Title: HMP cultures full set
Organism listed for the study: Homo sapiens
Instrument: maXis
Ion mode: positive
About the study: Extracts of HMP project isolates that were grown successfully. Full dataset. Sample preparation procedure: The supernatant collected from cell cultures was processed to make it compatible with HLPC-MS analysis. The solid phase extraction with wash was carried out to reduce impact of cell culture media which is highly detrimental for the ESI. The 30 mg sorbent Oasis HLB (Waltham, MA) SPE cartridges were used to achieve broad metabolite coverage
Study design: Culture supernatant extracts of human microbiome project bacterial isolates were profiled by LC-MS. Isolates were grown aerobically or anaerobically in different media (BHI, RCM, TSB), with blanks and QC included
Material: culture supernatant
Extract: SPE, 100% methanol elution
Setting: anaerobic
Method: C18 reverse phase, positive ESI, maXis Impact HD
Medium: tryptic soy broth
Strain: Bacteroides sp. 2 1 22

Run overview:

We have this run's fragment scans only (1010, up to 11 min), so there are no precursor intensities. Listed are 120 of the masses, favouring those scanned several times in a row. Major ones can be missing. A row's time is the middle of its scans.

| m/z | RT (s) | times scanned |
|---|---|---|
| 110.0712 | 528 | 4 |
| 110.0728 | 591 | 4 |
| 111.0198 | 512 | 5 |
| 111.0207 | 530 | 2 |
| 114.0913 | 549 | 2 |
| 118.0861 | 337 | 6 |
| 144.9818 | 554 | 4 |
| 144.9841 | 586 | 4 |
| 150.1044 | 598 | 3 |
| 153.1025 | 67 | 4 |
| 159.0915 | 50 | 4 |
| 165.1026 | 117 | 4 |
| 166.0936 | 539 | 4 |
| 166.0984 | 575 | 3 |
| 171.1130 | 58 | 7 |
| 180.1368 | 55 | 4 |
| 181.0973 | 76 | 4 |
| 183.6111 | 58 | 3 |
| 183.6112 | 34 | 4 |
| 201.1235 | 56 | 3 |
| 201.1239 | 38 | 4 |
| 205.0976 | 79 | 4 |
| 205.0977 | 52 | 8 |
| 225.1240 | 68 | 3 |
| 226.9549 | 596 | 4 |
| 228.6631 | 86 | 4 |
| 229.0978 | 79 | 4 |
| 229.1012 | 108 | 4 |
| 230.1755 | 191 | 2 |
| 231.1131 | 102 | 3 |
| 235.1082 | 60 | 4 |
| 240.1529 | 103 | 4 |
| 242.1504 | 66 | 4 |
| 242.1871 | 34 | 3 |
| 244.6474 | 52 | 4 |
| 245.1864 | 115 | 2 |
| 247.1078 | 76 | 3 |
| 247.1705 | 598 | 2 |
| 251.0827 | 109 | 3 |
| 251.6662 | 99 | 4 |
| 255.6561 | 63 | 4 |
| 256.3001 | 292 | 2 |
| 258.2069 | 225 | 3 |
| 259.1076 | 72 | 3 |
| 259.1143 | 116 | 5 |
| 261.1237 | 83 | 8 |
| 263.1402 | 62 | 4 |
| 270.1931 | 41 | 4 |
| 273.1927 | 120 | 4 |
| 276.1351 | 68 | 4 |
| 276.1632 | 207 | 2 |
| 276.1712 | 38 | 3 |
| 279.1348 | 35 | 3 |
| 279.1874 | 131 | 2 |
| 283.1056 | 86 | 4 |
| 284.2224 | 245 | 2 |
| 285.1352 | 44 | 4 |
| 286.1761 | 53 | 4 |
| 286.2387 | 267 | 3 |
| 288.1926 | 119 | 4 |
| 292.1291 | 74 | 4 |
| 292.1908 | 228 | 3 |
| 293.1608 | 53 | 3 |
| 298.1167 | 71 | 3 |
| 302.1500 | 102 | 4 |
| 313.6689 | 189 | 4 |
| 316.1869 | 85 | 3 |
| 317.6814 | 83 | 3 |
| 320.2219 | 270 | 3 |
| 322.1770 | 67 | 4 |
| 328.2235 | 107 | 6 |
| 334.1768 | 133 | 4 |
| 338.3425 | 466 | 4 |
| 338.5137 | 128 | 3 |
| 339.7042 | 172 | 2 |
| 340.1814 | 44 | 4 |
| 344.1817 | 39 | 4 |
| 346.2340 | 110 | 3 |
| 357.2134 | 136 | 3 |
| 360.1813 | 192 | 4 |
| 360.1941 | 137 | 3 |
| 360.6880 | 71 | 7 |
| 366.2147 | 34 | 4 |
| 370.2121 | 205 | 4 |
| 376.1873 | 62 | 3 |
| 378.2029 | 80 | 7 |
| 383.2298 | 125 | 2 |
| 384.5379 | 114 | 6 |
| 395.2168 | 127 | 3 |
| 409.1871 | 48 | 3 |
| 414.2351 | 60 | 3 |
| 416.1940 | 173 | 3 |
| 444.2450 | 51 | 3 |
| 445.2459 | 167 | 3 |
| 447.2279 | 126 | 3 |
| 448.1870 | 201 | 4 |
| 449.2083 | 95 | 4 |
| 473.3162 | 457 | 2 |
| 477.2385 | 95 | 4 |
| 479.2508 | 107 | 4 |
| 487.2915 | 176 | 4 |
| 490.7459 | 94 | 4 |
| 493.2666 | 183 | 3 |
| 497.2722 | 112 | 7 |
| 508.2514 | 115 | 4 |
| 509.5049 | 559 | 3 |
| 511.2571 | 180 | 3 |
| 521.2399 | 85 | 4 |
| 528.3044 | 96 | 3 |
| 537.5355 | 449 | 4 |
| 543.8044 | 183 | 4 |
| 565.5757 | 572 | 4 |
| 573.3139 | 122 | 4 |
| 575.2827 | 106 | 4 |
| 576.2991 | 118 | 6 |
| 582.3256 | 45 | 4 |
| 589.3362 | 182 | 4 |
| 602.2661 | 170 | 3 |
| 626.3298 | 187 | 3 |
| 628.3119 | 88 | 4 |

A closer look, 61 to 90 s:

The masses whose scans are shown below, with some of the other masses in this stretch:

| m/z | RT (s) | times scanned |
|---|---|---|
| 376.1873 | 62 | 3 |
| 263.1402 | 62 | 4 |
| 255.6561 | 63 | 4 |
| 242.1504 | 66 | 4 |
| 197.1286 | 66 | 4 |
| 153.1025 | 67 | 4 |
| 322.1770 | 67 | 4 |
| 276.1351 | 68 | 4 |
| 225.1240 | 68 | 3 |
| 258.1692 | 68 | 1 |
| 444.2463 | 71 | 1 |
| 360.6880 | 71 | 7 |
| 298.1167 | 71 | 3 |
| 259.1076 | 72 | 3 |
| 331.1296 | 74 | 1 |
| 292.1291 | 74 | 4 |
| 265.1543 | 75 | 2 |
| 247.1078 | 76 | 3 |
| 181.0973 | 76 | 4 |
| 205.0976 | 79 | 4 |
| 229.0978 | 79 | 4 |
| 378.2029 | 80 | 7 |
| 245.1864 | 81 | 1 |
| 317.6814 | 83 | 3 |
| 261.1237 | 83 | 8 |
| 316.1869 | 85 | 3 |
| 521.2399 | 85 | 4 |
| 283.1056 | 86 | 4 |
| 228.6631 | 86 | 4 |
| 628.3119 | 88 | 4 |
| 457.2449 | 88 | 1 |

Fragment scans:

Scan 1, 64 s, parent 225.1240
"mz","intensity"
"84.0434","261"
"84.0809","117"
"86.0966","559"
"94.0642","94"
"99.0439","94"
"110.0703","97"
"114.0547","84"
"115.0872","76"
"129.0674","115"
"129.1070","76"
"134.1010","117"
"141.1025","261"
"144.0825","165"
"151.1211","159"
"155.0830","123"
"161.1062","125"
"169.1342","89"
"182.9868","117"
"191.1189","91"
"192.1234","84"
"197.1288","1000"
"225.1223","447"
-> Best ion formula, uncertain: C11H17N2O3+. Likely class: Carboxylic acids and derivatives.
Assigned peaks: m/z 225.1223 precursor; m/z 197.1288 C10H17N2O2+ loss of CO; m/z 169.1342 C9H17N2O+ loss of C2O2; m/z 161.1062 C10H13N2+ loss of CH2O2 + H2O; m/z 141.1025 C7H13N2O+ loss of C4H4O2; m/z 115.0872 C5H11N2O+; m/z 114.0547 C5H8NO2+; m/z 99.0439 C5H7O2+; m/z 94.0642 C6H8N+; m/z 86.0966 C5H12N+; m/z 84.0809 C5H10N+; m/z 84.0434 C4H6NO+
Possible structures (probability): Pyroglutamylleucine, CC(C)CC(NC(=O)C1CCC(=O)N1)C(=O)O as [M+H-H2O]+ 0.14; N-[(3S)-1-(cyclopropanecarbonyl)-2-oxoazepan-3-yl]formamide, O=CNC1CCCCN(C(=O)C2CC2)C1=O as [M+H]+ 0.03; none of these 0.83

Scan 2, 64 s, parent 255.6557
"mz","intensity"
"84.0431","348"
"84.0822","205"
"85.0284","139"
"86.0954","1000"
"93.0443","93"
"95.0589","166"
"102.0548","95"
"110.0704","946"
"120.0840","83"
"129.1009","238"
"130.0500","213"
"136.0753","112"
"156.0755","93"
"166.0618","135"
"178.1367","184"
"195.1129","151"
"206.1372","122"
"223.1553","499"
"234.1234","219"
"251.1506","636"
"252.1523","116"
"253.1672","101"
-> Not annotated.

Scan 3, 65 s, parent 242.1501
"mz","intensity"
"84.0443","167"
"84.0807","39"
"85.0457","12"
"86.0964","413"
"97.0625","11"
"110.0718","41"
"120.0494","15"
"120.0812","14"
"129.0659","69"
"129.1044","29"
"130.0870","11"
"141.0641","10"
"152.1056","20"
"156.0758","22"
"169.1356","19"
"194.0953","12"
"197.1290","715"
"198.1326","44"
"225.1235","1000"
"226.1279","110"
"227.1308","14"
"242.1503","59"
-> [M+H]+ of C11H19N3O3; a weak lead is CC(C)CC1NC(=O)C(CCC(N)=O)NC1=O or something close to it. Likely class: Carboxylic acids and derivatives.
Assigned peaks: m/z 242.1503 precursor; m/z 225.1235 C11H17N2O3+ loss of NH3; m/z 197.1290 C10H17N2O2+ loss of CH3NO; m/z 129.0659 C5H9N2O2+; m/z 110.0718 C5H8N3+; m/z 86.0964 C5H12N+; m/z 84.0443 C4H6NO+

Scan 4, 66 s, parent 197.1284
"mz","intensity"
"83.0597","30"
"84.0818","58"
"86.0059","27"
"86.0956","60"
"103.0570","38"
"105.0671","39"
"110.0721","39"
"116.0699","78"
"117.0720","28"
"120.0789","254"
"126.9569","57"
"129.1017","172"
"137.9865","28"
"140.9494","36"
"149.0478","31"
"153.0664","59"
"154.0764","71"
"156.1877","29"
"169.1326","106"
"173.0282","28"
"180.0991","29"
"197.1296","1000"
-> Best ion formula, uncertain: C10H17N2O2+.

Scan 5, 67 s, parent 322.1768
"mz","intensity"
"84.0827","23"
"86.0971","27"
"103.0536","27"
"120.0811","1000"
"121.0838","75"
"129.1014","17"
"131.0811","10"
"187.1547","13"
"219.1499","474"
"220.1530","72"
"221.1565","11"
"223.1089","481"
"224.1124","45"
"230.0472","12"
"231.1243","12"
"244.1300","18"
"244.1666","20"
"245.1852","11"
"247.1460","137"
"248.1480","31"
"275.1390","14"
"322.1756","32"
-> [M+H]+ of C16H23N3O4; probably Val-Phe-Gly, CC(C)C(N)C(=O)NC(Cc1ccccc1)C(=O)NCC(=O)O or a near isomer.
Assigned peaks: m/z 322.1756 precursor; m/z 247.1460 C14H19N2O2+ loss of C2H5NO2; m/z 223.1089 C11H15N2O3+ loss of C5H9NO; m/z 219.1499 C13H19N2O+; m/z 120.0811 C8H10N+

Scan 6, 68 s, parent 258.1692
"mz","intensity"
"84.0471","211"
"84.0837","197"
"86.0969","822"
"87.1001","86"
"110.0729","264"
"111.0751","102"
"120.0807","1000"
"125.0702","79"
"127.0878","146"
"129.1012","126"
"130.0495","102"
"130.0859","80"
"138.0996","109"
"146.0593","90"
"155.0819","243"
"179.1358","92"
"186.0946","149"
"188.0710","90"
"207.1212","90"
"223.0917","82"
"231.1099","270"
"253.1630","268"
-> Ion C13H24NO4+, likely [M+H]+ of C13H23NO4; structure open. Likely class: Carboxylic acids and derivatives.
Assigned peaks: m/z 130.0859 C6H12NO2+; m/z 130.0495 C5H8NO3+; m/z 120.0807 C8H10N+; m/z 86.0969 C5H12N+

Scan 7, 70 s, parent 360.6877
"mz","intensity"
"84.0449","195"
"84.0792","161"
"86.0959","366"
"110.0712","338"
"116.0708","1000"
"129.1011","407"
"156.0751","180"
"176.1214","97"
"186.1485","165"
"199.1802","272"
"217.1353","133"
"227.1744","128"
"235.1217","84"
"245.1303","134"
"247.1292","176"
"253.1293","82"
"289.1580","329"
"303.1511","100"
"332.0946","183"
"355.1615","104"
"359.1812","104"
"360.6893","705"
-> Fragments with one fitting formula: 116.0708 C5H10NO2+, 86.0959 C5H12N+, 84.0449 C4H6NO+.

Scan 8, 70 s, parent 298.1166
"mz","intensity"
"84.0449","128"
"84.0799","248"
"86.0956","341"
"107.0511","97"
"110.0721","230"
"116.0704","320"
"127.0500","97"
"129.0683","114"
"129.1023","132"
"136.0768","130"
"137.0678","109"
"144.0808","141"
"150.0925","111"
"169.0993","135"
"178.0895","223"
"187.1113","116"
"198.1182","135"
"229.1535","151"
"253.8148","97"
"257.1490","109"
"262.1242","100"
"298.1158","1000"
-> Ion C14H17N3NaO3+, likely [M+Na]+ of C14H17N3O3; structure open. This ion alone may not settle the call.
Assigned peaks: m/z 298.1158 precursor; m/z 187.1113 C13H15O+; m/z 150.0925 C9H12NO+; m/z 144.0808 C10H10N+; m/z 137.0678 C5H10N2NaO+; m/z 136.0768 C8H10NO+; m/z 129.1023 C6H13N2O+; m/z 127.0500 C5H7N2O2+; m/z 116.0704 C5H10NO2+; m/z 110.0721 C5H8N3+; m/z 86.0956 C5H12N+; m/z 84.0799 C5H10N+; m/z 84.0449 C4H6NO+

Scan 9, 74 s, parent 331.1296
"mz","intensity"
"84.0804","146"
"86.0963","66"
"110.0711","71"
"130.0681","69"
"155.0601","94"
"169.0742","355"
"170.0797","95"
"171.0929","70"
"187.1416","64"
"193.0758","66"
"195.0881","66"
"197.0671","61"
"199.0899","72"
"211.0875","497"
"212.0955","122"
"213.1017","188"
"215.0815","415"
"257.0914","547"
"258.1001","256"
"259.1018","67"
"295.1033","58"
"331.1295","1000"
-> Best ion formula, uncertain: C17H19N2O5+.
Assigned peaks: m/z 331.1295 precursor; m/z 258.1001 C14H14N2O3+•; m/z 257.0914 C14H13N2O3+ loss of C3H6O2; m/z 215.0815 C12H11N2O2+; m/z 213.1017 C13H13N2O+; m/z 212.0955 C13H12N2O+•; m/z 211.0875 C13H11N2O+; m/z 197.0671 C9H11NO4+•; m/z 195.0881 C10H13NO3+•; m/z 193.0758 C13H9N2+; m/z 171.0929 C11H11N2+; m/z 169.0742 C8H11NO3+•; m/z 155.0601 C10H7N2+; m/z 86.0963 C5H12N+; m/z 84.0804 C5H10N+
Possible structures for C17H18N2O5 [M+H]+ (probability): CCOC(=O)C1c2[nH]c3ccccc3c2CC(C(=O)O)N1C(C)=O 0.15; COC(=O)CCN1C(=O)c2[nH]c3ccccc3c2CC1C(=O)OC 0.04; none of these 0.81

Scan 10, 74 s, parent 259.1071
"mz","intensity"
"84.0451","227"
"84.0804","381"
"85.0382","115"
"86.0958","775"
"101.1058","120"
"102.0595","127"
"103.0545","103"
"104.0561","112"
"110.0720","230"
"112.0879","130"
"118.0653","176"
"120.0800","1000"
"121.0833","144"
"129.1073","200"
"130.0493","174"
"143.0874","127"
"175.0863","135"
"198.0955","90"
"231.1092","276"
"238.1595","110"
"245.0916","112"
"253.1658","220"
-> Ion C14H15N2O3+, likely [M+H]+ of C14H14N2O3; structure open. This scan alone may not settle the call.
Assigned peaks: m/z 245.0916 C13H13N2O3+ loss of CH2; m/z 175.0863 C10H11N2O+ loss of C4H4O2; m/z 130.0493 C5H8NO3+; m/z 120.0800 C8H10N+; m/z 118.0653 C8H8N+; m/z 103.0545 C8H7+; m/z 84.0804 C5H10N+; m/z 84.0451 C4H6NO+

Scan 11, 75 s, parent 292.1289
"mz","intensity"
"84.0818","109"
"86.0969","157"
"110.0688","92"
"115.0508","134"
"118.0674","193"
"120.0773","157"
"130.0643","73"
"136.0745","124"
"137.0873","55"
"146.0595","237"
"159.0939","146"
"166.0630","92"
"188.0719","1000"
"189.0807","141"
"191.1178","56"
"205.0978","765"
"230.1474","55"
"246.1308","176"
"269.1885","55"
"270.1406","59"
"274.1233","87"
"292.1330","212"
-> [M+H]+ of C14H17N3O4; probably NC(CO)C(=O)NC(Cc1c[nH]c2ccccc12)C(=O)O or a near isomer.
Assigned peaks: m/z 205.0978 C11H13N2O2+ loss of C3H5NO2; m/z 191.1178 C11H15N2O+; m/z 188.0719 C11H10NO2+; m/z 146.0595 C9H8NO+; m/z 136.0745 C8H10NO+; m/z 130.0643 C9H8N+; m/z 120.0773 C3H10N3O2+; m/z 115.0508 C4H7N2O2+; m/z 86.0969 C5H12N+; m/z 84.0818 C5H10N+

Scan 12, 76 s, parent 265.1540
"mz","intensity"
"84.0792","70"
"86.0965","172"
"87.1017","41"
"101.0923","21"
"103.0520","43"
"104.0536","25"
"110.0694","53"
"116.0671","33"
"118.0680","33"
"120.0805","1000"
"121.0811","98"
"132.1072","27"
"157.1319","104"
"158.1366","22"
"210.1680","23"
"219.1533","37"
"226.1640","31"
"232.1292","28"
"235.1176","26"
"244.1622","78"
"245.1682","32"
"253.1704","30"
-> Ion C14H21N2O3+, likely [M+H]+ of C14H20N2O3; structure open. This scan alone may not settle the call.
Assigned peaks: m/z 120.0805 C8H10N+; m/z 86.0965 C5H12N+

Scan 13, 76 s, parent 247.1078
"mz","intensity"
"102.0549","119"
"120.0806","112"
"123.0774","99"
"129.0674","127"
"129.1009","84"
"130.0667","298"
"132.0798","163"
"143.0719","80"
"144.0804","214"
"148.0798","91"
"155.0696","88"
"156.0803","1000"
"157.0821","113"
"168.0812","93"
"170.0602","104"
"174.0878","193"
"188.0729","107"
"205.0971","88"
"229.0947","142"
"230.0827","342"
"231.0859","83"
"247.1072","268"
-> Ion C13H15N2O3+, likely [M+H]+ of C13H14N2O3; structure open.
Assigned peaks: m/z 247.1072 precursor; m/z 230.0827 C13H12NO3+ loss of NH3; m/z 205.0971 C11H13N2O2+ loss of C2H2O; m/z 170.0602 C11H8NO+ loss of C2H7NO2; m/z 168.0812 C12H10N+ loss of CH5NO3; m/z 156.0803 C11H10N+ loss of C2H5NO3; m/z 155.0696 C8H11O3+ loss of C5H4N2; m/z 144.0804 C10H10N+; m/z 132.0798 C9H10N+; m/z 120.0806 C8H10N+; m/z 102.0549 C4H8NO2+
Possible structures for C13H14N2O3 [M+H]+ (probability): O=C(O)C1Cc2c([nH]c3ccccc23)C(CO)N1 0.43; 2-amino-5-(1H-indol-3-yl)-4-oxopentanoic acid, NC(CC(=O)Cc1c[nH]c2ccccc12)C(=O)O 0.04; none of these 0.53

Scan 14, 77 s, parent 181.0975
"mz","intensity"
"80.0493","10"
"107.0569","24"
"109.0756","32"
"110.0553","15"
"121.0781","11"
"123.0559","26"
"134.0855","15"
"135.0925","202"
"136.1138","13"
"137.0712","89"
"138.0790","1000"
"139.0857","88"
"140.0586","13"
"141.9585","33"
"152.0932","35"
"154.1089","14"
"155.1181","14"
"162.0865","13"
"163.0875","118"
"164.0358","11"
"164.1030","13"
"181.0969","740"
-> The ion is C9H13N2O2+.
Assigned peaks: m/z 181.0969 precursor; m/z 163.0875 C9H11N2O+ loss of H2O; m/z 139.0857 C7H11N2O+ loss of C2H2O; m/z 138.0790 C7H10N2O+•; m/z 137.0712 C7H9N2O+ loss of C2H4O; m/z 135.0925 C8H11N2+ loss of CH2O2

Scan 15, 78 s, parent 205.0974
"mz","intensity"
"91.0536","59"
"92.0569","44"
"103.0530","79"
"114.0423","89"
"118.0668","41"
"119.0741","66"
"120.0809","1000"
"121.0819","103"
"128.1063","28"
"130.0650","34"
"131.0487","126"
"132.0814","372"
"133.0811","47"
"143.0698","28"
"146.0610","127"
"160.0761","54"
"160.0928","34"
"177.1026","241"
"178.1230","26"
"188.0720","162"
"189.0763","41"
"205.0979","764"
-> The ion is C11H13N2O2+.
Assigned peaks: m/z 205.0979 precursor; m/z 188.0720 C11H10NO2+ loss of NH3; m/z 177.1026 C10H13N2O+ loss of CO; m/z 160.0761 C10H10NO+ loss of CH3NO; m/z 146.0610 C9H8NO+ loss of C2H5NO; m/z 132.0814 C9H10N+ loss of C2H3NO2; m/z 131.0487 C9H7O+ loss of C2H6N2O; m/z 120.0809 C8H10N+ loss of C3H3NO2; m/z 103.0530 C8H7+; m/z 91.0536 C7H7+

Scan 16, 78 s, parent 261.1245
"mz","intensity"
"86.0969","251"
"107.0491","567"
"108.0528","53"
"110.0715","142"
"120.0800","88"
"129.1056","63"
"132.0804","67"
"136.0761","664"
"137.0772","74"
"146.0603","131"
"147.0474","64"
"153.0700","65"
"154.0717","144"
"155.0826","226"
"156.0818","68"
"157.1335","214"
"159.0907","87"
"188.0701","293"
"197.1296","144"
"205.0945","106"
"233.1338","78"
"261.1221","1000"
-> [M+H]+ of C14H16N2O3: cyclo(tyrosyl-prolyl), O=C1NC(Cc2ccc(O)cc2)C(=O)N2CCCC12, or an isomer much like it.
Assigned peaks: m/z 261.1221 precursor; m/z 188.0701 C11H10NO2+ loss of C3H7NO; m/z 159.0907 C10H11N2+; m/z 156.0818 C11H10N+; m/z 155.0826 C7H11N2O2+; m/z 153.0700 C12H9+; m/z 146.0603 C9H8NO+; m/z 136.0761 C8H10NO+; m/z 132.0804 C9H10N+; m/z 120.0800 C8H10N+; m/z 107.0491 C7H7O+; m/z 86.0969 C5H12N+

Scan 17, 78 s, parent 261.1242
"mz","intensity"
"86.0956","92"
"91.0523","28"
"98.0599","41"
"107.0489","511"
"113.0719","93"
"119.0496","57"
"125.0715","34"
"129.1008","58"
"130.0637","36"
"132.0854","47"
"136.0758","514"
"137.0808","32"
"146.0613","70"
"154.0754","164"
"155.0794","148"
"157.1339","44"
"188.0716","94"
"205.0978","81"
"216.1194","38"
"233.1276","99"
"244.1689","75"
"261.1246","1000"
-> [M+H]+ of C14H16N2O3: cyclo(tyrosyl-prolyl), O=C1NC(Cc2ccc(O)cc2)C(=O)N2CCCC12, or an isomer much like it. Likely class: Carboxylic acids and derivatives.
Assigned peaks: m/z 261.1246 precursor; m/z 233.1276 C13H17N2O2+ loss of CO; m/z 205.0978 C11H13N2O2+ loss of C3H4O; m/z 188.0716 C11H10NO2+ loss of C3H7NO; m/z 146.0613 C9H8NO+; m/z 136.0758 C8H10NO+; m/z 125.0715 C6H9N2O+; m/z 119.0496 C8H7O+; m/z 113.0719 C5H9N2O+; m/z 107.0489 C7H7O+; m/z 98.0599 C5H8NO+; m/z 86.0956 C5H12N+

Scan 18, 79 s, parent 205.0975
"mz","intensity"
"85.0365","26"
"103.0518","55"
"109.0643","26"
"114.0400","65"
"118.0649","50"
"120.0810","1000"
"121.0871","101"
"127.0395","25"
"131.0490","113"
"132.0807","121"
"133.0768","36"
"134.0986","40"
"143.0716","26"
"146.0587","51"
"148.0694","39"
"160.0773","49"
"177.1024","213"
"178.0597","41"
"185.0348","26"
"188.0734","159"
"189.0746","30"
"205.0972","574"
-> The ion is C11H13N2O2+. This scan alone may not settle the call.
Assigned peaks: m/z 205.0972 precursor; m/z 177.1024 C10H13N2O+ loss of CO; m/z 132.0807 C9H10N+ loss of C2H3NO2; m/z 131.0490 C9H7O+ loss of C2H6N2O; m/z 120.0810 C8H10N+ loss of C3H3NO2; m/z 118.0649 C8H8N+ loss of C3H5NO2
Possible structures for C11H12N2O2 [M+H]+ (probability): O=C1CNC(=O)C(Cc2ccccc2)N1 0.23; none of these 0.77

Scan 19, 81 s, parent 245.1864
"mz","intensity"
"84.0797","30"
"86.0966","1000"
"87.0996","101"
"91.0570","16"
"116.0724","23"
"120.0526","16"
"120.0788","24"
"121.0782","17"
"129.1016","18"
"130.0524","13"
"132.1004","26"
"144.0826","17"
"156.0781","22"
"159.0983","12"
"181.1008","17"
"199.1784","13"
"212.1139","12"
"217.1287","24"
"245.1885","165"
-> [M+H]+ of C12H24N2O3; probably H-Ile-Leu-OH, CCC(C)C(N)C(=O)NC(CC(C)C)C(=O)O or a near isomer.
Assigned peaks: m/z 245.1885 precursor; m/z 86.0966 C5H12N+

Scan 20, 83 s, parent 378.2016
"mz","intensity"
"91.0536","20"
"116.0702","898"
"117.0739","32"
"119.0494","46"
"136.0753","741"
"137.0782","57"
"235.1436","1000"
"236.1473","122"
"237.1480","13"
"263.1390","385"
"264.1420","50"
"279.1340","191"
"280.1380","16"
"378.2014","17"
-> [M+H]+ of C19H27N3O5; probably Tyr-Val-Pro, CC(C)C(NC(=O)C(N)Cc1ccc(O)cc1)C(=O)N1CCCC1C(=O)O or a near isomer. Likely class: Carboxylic acids and derivatives.
Assigned peaks: m/z 378.2014 precursor; m/z 279.1340 C14H19N2O4+ loss of C5H9NO; m/z 263.1390 C14H19N2O3+; m/z 235.1436 C13H19N2O2+; m/z 136.0753 C8H10NO+; m/z 119.0494 C8H7O+; m/z 116.0702 C5H10NO2+

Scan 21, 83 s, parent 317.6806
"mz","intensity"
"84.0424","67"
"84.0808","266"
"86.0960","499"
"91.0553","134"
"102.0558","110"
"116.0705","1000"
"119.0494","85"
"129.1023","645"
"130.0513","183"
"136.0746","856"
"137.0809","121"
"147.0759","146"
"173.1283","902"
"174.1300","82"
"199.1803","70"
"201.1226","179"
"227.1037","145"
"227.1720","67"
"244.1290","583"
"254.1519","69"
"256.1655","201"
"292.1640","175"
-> Fragments with one fitting formula: 116.0705 C5H10NO2+, 102.0558 C4H8NO2+, 91.0553 C7H7+, 86.0960 C5H12N+, 84.0808 C5H10N+.

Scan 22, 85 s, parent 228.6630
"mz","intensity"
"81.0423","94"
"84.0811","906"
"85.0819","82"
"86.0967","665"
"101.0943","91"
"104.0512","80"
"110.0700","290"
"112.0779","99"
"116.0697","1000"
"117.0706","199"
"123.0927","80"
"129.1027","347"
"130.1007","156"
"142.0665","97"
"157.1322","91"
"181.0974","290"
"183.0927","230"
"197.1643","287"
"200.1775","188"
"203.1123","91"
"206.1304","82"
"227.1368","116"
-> No annotation.

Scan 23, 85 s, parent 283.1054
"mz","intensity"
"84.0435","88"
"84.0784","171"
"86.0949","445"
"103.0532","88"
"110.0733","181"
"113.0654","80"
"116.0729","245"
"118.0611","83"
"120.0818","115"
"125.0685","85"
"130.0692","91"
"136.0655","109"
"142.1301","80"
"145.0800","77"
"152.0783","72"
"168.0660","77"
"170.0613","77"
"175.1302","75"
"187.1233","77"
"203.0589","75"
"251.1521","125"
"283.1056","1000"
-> Elutes with scan 16, and together they fit one molecule, C14H16N2O3, as [M+H]+ there and [M+Na]+ here. The ion is then C14H16N2NaO3+.

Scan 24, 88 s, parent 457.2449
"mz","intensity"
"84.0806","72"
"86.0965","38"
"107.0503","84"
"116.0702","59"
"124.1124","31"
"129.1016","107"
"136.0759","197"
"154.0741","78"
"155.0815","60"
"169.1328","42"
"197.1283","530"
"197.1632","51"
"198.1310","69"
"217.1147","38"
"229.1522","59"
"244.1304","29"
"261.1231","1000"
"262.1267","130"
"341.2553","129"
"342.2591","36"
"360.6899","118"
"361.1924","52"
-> [M+H]+ of C24H32N4O5; a weak lead is Mabetailiamide, CC(C)C1NC(=O)C2CCCN2C(=O)C(Cc2ccc(O)cc2)NC(=O)C2CCCN2C1=O or something close to it. Likely class: Carboxylic acids and derivatives.
Assigned peaks: m/z 361.1924 C23H25N2O2+; m/z 261.1231 C14H17N2O3+; m/z 197.1283 C10H17N2O2+; m/z 169.1328 C9H17N2O+; m/z 155.0815 C7H11N2O2+; m/z 136.0759 C8H10NO+; m/z 129.1016 C6H13N2O+; m/z 116.0702 C5H10NO2+; m/z 107.0503 C7H7O+; m/z 84.0806 C5H10N+

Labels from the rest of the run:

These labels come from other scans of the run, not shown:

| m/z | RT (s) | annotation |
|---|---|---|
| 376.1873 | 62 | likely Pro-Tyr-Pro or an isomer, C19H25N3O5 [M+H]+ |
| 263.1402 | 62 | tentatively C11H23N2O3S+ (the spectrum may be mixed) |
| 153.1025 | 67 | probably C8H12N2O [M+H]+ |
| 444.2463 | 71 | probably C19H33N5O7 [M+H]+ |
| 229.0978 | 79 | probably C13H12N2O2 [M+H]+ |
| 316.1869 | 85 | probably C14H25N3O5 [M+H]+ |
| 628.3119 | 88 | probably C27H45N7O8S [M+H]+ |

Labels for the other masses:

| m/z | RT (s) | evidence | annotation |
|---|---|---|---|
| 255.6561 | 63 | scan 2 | not assigned |
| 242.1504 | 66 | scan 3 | tentatively CC(C)CC1NC(=O)C(CCC(N)=O)NC1=O or an isomer, C11H19N3O3 [M+H]+ |
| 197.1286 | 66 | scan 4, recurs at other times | tentatively C10H17N2O2+ (perhaps background, or a peak's tail) |
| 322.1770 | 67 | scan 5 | likely Val-Phe-Gly or an isomer, C16H23N3O4 [M+H]+ |
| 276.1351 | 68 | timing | probably [M+NH4]+ of the molecule that gives 259.1076 (C14H14N2O3) |
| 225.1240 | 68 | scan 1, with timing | probably [M+H-NH3]+ of the molecule that gives 242.1504 (tentatively CC(C)CC1NC(=O)C(CCC(N)=O)NC1=O or an isomer) |
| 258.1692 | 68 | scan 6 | probably C13H23NO4 [M+H]+ |
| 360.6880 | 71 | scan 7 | not assigned |
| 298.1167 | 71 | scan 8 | probably C14H17N3O3 [M+Na]+ |
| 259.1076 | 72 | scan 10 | probably C14H14N2O3 [M+H]+ |
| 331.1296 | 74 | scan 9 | tentatively C17H19N2O5+ |
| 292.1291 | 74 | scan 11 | likely NC(CO)C(=O)NC(Cc1c[nH]c2ccccc12)C(=O)O or an isomer, C14H17N3O4 [M+H]+ |
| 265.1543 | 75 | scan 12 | probably C14H20N2O3 [M+H]+ |
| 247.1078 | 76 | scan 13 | probably C13H14N2O3 [M+H]+ |
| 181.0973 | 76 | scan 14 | C9H13N2O2+ |
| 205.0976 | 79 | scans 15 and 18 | C11H13N2O2+ |
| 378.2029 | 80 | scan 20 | likely Tyr-Val-Pro or an isomer, C19H27N3O5 [M+H]+ |
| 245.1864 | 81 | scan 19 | likely H-Ile-Leu-OH or an isomer, C12H24N2O3 [M+H]+ |
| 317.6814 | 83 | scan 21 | not assigned |
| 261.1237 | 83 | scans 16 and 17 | cyclo(tyrosyl-prolyl) or an isomer, C14H16N2O3 [M+H]+ |
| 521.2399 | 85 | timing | probably [2M+H]+ of the molecule that gives 261.1237 (cyclo(tyrosyl-prolyl) or an isomer) |
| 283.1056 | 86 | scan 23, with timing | probably [M+Na]+ of the molecule that gives 261.1237 (cyclo(tyrosyl-prolyl) or an isomer) |
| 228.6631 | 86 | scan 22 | not assigned |
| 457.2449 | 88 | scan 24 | tentatively Mabetailiamide or an isomer, C24H32N4O5 [M+H]+ |

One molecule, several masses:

- At 66 s, 2 masses probably come from one molecule, tentatively CC(C)CC1NC(=O)C(CCC(N)=O)NC1=O or an isomer (C11H19N3O3): 242.1504 [M+H]+ and 225.1240 [M+H-NH3]+.
- At 72 s, 2 masses probably come from one molecule, C14H14N2O3: 259.1076 [M+H]+ and 276.1351 [M+NH4]+.
- At 83 s, 3 masses probably come from one molecule, cyclo(tyrosyl-prolyl) or an isomer (C14H16N2O3): 261.1237 [M+H]+, 283.1056 [M+Na]+ and 521.2399 [2M+H]+.